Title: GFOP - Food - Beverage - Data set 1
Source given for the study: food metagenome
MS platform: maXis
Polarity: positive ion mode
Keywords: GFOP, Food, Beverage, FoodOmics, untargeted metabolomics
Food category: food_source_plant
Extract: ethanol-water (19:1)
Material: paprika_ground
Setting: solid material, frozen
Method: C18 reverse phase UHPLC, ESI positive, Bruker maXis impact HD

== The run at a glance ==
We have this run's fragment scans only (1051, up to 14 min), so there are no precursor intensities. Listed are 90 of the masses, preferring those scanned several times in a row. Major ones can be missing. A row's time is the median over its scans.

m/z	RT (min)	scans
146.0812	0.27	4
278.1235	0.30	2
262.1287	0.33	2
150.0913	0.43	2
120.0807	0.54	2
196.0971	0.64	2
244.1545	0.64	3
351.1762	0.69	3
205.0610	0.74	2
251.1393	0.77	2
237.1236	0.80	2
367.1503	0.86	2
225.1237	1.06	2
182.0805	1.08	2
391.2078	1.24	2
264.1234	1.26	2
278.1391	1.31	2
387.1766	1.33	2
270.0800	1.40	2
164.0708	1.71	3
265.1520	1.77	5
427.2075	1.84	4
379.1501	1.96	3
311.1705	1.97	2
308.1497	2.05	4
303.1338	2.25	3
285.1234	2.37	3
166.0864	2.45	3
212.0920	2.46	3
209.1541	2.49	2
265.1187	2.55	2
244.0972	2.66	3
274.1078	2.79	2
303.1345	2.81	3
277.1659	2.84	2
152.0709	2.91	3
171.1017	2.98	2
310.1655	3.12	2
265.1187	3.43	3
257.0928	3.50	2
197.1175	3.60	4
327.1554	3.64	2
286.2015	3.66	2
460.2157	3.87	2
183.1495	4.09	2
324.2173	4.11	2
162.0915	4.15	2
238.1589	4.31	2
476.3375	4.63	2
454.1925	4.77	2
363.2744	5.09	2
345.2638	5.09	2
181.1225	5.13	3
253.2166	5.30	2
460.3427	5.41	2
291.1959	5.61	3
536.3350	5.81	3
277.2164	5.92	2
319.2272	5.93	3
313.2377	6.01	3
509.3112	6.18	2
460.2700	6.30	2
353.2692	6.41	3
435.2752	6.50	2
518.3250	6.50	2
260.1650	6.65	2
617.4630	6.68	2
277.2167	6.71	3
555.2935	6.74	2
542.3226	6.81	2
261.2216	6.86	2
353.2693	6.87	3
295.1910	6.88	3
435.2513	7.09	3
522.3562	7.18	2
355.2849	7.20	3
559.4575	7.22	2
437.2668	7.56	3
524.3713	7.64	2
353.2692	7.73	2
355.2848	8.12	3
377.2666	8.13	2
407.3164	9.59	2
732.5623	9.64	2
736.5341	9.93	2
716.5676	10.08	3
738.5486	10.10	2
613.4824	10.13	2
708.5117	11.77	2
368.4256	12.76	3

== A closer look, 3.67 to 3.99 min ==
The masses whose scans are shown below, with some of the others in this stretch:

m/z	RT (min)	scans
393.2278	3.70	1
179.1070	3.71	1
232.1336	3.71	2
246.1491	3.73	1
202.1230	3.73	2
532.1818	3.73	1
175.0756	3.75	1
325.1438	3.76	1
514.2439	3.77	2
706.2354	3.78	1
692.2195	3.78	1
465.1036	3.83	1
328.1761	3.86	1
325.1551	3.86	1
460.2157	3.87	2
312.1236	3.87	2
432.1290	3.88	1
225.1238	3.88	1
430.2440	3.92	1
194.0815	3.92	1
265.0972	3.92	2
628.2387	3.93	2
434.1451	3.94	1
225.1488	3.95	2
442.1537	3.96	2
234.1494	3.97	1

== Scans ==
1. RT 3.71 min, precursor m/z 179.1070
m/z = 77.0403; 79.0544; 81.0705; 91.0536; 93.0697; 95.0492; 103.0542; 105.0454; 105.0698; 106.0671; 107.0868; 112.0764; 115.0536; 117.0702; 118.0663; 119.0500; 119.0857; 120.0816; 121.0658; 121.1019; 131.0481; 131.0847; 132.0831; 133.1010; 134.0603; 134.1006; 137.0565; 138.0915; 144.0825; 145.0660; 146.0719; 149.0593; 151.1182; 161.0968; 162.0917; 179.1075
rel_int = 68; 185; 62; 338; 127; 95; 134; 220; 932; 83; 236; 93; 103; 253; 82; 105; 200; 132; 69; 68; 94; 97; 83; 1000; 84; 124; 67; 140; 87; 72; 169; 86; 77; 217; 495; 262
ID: Mass differences fit H2O to 161.0968, CH2O2 to 133.1010, C2H4O2 to 119.0857. Fragments with one fitting formula: 138.0915 C8H12NO+, 133.1010 C10H13+, 119.0857 C9H11+, 117.0702 C9H9+, 105.0698 C8H9+, 103.0542 C8H7+, 95.0492 C6H7O+, 93.0697 C7H9+, 79.0544 C6H7+.

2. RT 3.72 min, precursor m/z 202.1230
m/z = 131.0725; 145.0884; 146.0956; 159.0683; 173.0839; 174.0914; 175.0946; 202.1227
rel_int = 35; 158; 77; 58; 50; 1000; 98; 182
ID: Tentatively 6-ethoxy-2,4-dimethylquinoline, CCOc1ccc2nc(C)cc(C)c2c1 or a related isomer (C13H15NO, [M+H]+). Class: Quinolines and derivatives.
Annotated peaks: 202.1227: C13H16NO+ precursor | 174.0914: C11H12NO+ (C2H4 lost) | 146.0956: C10H12N+ (C3H4O lost) | 145.0884: C10H11N+•
Chance of each structure for C13H15NO [M+H]+: 6-ethoxy-2,4-dimethylquinoline, CCOc1ccc2nc(C)cc(C)c2c1: 46% | none of these: 54%

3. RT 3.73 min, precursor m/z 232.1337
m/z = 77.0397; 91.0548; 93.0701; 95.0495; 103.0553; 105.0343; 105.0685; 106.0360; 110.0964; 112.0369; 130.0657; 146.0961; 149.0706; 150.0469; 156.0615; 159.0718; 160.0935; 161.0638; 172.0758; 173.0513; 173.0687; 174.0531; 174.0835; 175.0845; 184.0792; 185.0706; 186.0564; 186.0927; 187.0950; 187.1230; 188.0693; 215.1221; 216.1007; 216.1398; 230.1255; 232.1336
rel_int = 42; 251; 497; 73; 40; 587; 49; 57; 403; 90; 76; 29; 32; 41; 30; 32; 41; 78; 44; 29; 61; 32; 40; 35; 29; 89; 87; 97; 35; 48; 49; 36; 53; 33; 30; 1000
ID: Ion C14H18NO2+, likely [M+H]+ of C14H17NO2; structure open.
Annotated peaks: 232.1336: C14H18NO2+ precursor | 172.0758: C11H10NO+ (C3H8O lost) | 146.0961: C10H12N+ (C4H6O2 lost) | 130.0657: C9H8N+ | 110.0964: C7H12N+ | 105.0343: C7H5O+ | 95.0495: C6H7O+ | 93.0701: C7H9+ | 91.0548: C7H7+
Chance of each structure for C14H17NO2 [M+H]+: [(1R,5S)-8-azabicyclo[3.2.1]octan-3-yl] benzoate, O=C(OC1CC2CCC(C1)N2)c1ccccc1: 32% | 8-azabicyclo[3.2.1]octan-6-yl benzoate, O=C(OC1CC2CCCC1N2)c1ccccc1: 4% | none of these: 64%

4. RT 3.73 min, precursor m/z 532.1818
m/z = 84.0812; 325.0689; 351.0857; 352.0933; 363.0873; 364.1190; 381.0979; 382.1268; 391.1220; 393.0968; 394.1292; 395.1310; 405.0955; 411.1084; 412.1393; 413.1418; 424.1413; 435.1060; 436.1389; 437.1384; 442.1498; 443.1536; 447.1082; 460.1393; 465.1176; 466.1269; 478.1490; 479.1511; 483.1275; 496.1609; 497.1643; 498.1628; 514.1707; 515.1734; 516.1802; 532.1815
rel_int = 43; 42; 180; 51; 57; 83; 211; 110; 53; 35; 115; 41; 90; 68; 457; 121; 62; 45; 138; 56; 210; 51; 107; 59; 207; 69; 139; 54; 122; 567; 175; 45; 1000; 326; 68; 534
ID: Ion C26H30NO11+, likely [M+H]+ of C26H29NO11; structure open.
Annotated peaks: 532.1815: C26H30NO11+ precursor | 514.1707: C26H28NO10+ (H2O lost) | 496.1609: C26H26NO9+ (2 H2O lost) | 483.1275: C25H23O10+ | 478.1490: C26H24NO8+ (3 H2O lost) | 465.1176: C25H21O9+ | 460.1393: C26H22NO7+ | 447.1082: C25H19O8+ | 442.1498: C23H24NO8+ (C3H6O3 lost) | 436.1389: C24H22NO7+ | 435.1060: C24H19O8+ | 412.1393: C22H22NO7+ | 411.1084: C22H19O8+ | 394.1292: C22H20NO6+ | 382.1268: C18H22O9+• | 381.0979: C21H17O7+ | 364.1190: C21H18NO5+ | 351.0857: C20H15O6+ | 84.0812: C5H10N+

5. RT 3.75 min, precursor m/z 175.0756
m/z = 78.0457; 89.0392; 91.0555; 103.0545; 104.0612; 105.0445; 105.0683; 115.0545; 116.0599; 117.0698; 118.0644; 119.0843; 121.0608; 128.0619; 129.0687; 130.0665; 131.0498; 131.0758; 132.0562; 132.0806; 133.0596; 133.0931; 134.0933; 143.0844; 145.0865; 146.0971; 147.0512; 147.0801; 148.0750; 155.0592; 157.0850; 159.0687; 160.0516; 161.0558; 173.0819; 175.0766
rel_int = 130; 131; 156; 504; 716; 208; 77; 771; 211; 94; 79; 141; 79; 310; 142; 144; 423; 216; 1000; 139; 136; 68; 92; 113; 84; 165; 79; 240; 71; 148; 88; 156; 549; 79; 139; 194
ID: Ion formula C11H11O2+; adduct and structure open. Possibly formed in the source.
Annotated peaks: 175.0766: C11H11O2+ precursor | 160.0516: C10H8O2+• | 147.0801: C10H11O+ (CO lost) | 132.0562: C9H8O+• | 131.0498: C9H7O+ (C2H4O lost) | 128.0619: C10H8+• | 117.0698: C9H9+ (C2H2O2 lost) | 115.0545: C9H7+ (C2H4O2 lost) | 104.0612: C8H8+• | 103.0545: C8H7+ (C3H4O2 lost) | 89.0392: C7H5+ (C4H6O2 lost) | 78.0457: C6H6+•

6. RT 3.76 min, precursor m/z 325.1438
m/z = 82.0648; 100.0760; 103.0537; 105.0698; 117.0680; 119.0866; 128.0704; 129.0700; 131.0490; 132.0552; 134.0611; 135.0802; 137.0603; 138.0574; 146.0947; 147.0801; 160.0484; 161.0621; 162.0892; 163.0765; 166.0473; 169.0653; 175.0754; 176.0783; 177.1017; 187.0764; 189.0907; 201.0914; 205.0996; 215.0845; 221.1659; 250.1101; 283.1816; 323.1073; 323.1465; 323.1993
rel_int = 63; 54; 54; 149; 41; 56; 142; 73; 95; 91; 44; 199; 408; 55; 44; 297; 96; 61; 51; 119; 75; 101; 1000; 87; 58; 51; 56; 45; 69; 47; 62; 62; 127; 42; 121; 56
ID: Ion formula C20H21O4+; adduct and structure open.
Annotated peaks: 201.0914: C13H13O2+ | 189.0907: C12H13O2+ | 187.0764: C12H11O2+ | 175.0754: C11H11O2+ | 169.0653: C12H9O+ | 147.0801: C10H11O+ | 137.0603: C8H9O2+ | 135.0802: C9H11O+ | 131.0490: C9H7O+ | 129.0700: C10H9+ | 119.0866: C9H11+ | 105.0698: C8H9+ | 103.0537: C8H7+

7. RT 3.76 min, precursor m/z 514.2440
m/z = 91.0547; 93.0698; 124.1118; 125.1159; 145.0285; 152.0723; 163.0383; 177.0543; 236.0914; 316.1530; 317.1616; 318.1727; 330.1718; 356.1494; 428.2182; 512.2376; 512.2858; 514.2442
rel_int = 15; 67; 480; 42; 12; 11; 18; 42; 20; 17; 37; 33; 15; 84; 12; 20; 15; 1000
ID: Fragments with one fitting formula: 124.1118 C8H14N+, 93.0698 C7H9+.

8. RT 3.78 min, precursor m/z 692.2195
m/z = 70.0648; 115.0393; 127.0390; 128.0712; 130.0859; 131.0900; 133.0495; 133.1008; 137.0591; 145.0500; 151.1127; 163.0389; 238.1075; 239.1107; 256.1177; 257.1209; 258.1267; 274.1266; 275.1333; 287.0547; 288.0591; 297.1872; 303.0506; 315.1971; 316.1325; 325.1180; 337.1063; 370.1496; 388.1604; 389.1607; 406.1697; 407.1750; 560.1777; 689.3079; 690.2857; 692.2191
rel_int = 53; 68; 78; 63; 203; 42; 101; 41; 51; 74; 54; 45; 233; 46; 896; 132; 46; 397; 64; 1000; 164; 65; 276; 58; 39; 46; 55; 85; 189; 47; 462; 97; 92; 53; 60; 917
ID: Ion formula probably C32H38NO16+.
Annotated peaks: 692.2191: C32H38NO16+ precursor | 560.1777: C27H30NO12+ | 406.1697: C17H28NO10+ | 389.1607: C21H25O7+ | 388.1604: C17H26NO9+ | 370.1496: C17H24NO8+ | 337.1063: C20H17O5+ | 303.0506: C15H11O7+ | 287.0547: C15H11O6+ | 256.1177: C12H18NO5+ | 238.1075: C12H16NO4+ | 163.0389: C9H7O3+ | 151.1127: C10H15O+ | 145.0500: C6H9O4+ | 137.0591: C8H9O2+ | 133.1008: C10H13+ | 133.0495: C5H9O4+ | 130.0859: C6H12NO2+ | 128.0712: C6H10NO2+ | 127.0390: C6H7O3+ | 115.0393: C5H7O3+ | 70.0648: C4H8N+

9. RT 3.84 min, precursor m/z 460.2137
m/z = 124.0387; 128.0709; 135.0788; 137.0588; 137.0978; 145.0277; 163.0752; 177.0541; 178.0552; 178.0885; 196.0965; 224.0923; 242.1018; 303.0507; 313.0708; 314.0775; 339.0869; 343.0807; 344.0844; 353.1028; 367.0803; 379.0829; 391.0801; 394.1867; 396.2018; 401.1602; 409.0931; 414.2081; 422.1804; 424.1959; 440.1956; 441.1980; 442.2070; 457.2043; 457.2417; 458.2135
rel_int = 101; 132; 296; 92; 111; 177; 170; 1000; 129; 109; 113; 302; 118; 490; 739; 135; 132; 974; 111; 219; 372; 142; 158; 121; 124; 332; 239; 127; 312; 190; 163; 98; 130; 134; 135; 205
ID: Mass differences fit CH2O2 to 414.2081. Fragments with one fitting formula: 128.0709 C6H10NO2+.

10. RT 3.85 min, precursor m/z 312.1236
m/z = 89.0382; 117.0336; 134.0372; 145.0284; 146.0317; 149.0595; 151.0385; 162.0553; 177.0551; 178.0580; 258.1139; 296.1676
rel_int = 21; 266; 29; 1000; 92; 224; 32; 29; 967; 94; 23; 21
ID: Ion formula C18H18NO4+; adduct and structure open.
Annotated peaks: 177.0551: C10H9O3+ | 149.0595: C9H9O2+ | 145.0284: C9H5O2+ | 117.0336: C8H5O+

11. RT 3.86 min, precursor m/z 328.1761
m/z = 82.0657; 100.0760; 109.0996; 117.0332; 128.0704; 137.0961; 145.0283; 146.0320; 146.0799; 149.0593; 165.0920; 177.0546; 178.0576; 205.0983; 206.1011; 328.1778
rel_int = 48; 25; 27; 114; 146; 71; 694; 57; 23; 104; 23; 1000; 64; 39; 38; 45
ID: Formula C16H25NO6 ([M+H]+), rings plus double bonds: 5. No structure assigned.
Annotated peaks: 328.1778: C16H26NO6+ precursor | 177.0546: C10H9O3+ | 149.0593: C9H9O2+ | 145.0283: C9H5O2+ | 137.0961: C9H13O+ | 128.0704: C6H10NO2+ | 117.0332: C8H5O+ | 82.0657: C5H8N+

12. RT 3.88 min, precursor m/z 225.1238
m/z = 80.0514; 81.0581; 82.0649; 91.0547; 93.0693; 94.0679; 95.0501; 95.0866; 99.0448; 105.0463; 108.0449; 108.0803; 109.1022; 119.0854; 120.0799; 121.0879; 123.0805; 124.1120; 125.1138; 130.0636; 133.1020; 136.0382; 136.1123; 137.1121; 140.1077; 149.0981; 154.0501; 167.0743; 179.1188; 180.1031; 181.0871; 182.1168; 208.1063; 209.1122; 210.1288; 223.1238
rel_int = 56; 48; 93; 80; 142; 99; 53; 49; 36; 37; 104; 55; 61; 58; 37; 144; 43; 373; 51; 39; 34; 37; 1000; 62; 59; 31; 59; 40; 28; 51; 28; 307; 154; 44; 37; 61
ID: Ion formula C11H17N2O3+; adduct and structure open.
Annotated peaks: 182.1168: C10H16NO2+ (HNCO lost) | 154.0501: C7H8NO3+ (C4H9N lost) | 140.1077: C8H14NO+ (C3H3NO2 lost) | 136.1123: C9H14N+ (C2H3NO3 lost) | 124.1120: C8H14N+ | 123.0805: C8H11O+ | 121.0879: C8H11N+• | 119.0854: C9H11+ | 108.0803: C7H10N+ | 108.0449: C6H6NO+ | 95.0501: C6H7O+ | 93.0693: C7H9+ | 91.0547: C7H7+ | 82.0649: C5H8N+
Chance of each structure for C11H16N2O3 [M+H]+: Butalbital, C=CCC1(CC(C)C)C(=O)NC(=O)NC1=O: 26% | none of these: 74%

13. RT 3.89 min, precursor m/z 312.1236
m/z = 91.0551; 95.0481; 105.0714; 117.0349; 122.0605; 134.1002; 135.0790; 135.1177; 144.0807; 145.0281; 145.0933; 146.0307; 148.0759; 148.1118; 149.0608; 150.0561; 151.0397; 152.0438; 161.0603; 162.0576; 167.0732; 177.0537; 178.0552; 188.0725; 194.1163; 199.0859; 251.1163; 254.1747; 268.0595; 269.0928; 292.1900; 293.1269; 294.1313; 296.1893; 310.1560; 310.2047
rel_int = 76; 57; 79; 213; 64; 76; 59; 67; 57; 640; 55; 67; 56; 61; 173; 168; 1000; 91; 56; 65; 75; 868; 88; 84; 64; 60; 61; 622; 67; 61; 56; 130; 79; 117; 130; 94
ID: Ion formula C18H18NO4+; adduct and structure open.

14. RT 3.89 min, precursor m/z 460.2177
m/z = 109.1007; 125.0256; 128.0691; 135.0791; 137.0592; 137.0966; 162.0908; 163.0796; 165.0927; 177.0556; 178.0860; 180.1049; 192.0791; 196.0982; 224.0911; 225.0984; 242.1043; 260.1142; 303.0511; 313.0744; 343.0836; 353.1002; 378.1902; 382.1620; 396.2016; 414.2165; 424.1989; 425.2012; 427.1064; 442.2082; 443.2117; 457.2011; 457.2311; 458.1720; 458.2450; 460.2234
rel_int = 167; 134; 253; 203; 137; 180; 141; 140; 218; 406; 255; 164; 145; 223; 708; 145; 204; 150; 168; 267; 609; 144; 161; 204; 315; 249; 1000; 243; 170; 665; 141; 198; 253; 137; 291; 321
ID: Mass differences fit CH2O2 + H2O to 396.2016. Fragments with one fitting formula: 137.0966 C9H13O+, 109.1007 C8H13+.

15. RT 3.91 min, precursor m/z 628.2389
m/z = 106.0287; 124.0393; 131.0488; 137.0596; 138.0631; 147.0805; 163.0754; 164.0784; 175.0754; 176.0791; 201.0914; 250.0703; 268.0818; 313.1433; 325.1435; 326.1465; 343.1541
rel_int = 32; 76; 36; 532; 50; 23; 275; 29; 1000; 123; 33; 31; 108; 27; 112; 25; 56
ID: Ion C32H38NO12+, likely [M+H]+ of C32H37NO12; structure open.
Annotated peaks: 343.1541: C20H23O5+ | 325.1435: C20H21O4+ | 268.0818: C12H14NO6+ | 175.0754: C11H11O2+ | 163.0754: C10H11O2+ | 137.0596: C8H9O2+ | 124.0393: C6H6NO2+

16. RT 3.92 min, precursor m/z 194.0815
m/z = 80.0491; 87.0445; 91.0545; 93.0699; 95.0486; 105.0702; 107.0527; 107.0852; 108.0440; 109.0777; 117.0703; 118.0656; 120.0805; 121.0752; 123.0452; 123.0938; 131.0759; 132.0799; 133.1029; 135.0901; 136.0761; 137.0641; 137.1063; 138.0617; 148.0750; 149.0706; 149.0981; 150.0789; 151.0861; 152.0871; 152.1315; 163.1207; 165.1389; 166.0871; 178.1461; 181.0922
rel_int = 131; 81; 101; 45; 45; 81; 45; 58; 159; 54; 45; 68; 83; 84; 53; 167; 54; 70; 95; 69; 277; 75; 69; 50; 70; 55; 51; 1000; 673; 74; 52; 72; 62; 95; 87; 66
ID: Ion formula probably C10H12NO3+. Some main peaks are unassigned, so the spectrum may be mixed.

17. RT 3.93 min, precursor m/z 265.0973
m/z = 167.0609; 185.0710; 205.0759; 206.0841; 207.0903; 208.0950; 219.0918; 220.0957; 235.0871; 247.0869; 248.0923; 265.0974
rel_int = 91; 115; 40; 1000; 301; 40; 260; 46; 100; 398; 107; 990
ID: Likely Perlolyrine, OCc1ccc(-c2nccc3c2[nH]c2ccccc23)o1 (C16H12N2O2, [M+H]+).
Annotated peaks: 265.0974: C16H13N2O2+ precursor | 247.0869: C16H11N2O+ (H2O lost) | 235.0871: C15H11N2O+ (CH2O lost) | 219.0918: C15H11N2+ (CH2O2 lost) | 206.0841: C14H10N2+• | 205.0759: C14H9N2+ (C2H4O2 lost) | 185.0710: C11H9N2O+ (C5H4O lost) | 167.0609: C11H7N2+ from *c1nccc2c1[nH]c1ccccc12
Chance of each structure for C16H12N2O2 [M+H]+: Perlolyrine, OCc1ccc(-c2nccc3c2[nH]c2ccccc23)o1: 74% | none of these: 26%

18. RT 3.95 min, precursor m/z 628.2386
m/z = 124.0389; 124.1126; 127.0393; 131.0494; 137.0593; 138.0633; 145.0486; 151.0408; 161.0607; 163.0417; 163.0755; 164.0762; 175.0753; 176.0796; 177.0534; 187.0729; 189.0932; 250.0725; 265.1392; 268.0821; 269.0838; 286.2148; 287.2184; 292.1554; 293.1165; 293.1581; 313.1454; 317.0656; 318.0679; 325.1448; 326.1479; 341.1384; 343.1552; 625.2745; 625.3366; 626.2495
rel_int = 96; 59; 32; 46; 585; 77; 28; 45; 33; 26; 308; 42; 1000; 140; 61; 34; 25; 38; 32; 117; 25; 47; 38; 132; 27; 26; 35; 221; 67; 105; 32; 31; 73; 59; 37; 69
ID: Ion formula C32H38NO12+; adduct and structure open.
Annotated peaks: 343.1552: C20H23O5+ | 317.0656: C16H13O7+ | 292.1554: C16H22NO4+ | 268.0821: C12H14NO6+ | 175.0753: C11H11O2+ | 163.0755: C10H11O2+ | 137.0593: C8H9O2+ | 131.0494: C9H7O+ | 124.1126: C8H14N+ | 124.0389: C6H6NO2+

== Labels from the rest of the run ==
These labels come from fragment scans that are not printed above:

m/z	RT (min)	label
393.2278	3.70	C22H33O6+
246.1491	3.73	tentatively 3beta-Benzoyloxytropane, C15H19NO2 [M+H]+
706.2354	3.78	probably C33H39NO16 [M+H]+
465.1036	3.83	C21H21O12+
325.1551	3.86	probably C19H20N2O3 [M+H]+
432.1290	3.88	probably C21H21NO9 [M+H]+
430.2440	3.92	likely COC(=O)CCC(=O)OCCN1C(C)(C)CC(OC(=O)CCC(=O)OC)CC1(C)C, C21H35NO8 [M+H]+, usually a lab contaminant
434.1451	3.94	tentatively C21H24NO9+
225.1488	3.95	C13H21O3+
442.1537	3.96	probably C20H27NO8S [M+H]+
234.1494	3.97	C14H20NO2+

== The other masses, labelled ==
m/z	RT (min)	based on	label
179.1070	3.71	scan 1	unknown
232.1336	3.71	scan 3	probably C14H17NO2 [M+H]+
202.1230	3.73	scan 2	tentatively 6-ethoxy-2,4-dimethylquinoline or an isomer, C13H15NO [M+H]+
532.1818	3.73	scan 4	probably C26H29NO11 [M+H]+
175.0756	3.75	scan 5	probably C11H11O2+
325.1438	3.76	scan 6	C20H21O4+
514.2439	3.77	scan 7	unknown
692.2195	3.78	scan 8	tentatively C32H38NO16+
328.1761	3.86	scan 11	probably C16H25NO6 [M+H]+
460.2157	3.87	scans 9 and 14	unknown
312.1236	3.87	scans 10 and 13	C18H18NO4+
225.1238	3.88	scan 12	C11H17N2O3+
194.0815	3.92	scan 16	tentatively C10H12NO3+ (the spectrum may be mixed)
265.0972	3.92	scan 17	likely Perlolyrine, C16H12N2O2 [M+H]+
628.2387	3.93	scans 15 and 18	probably C32H37NO12 [M+H]+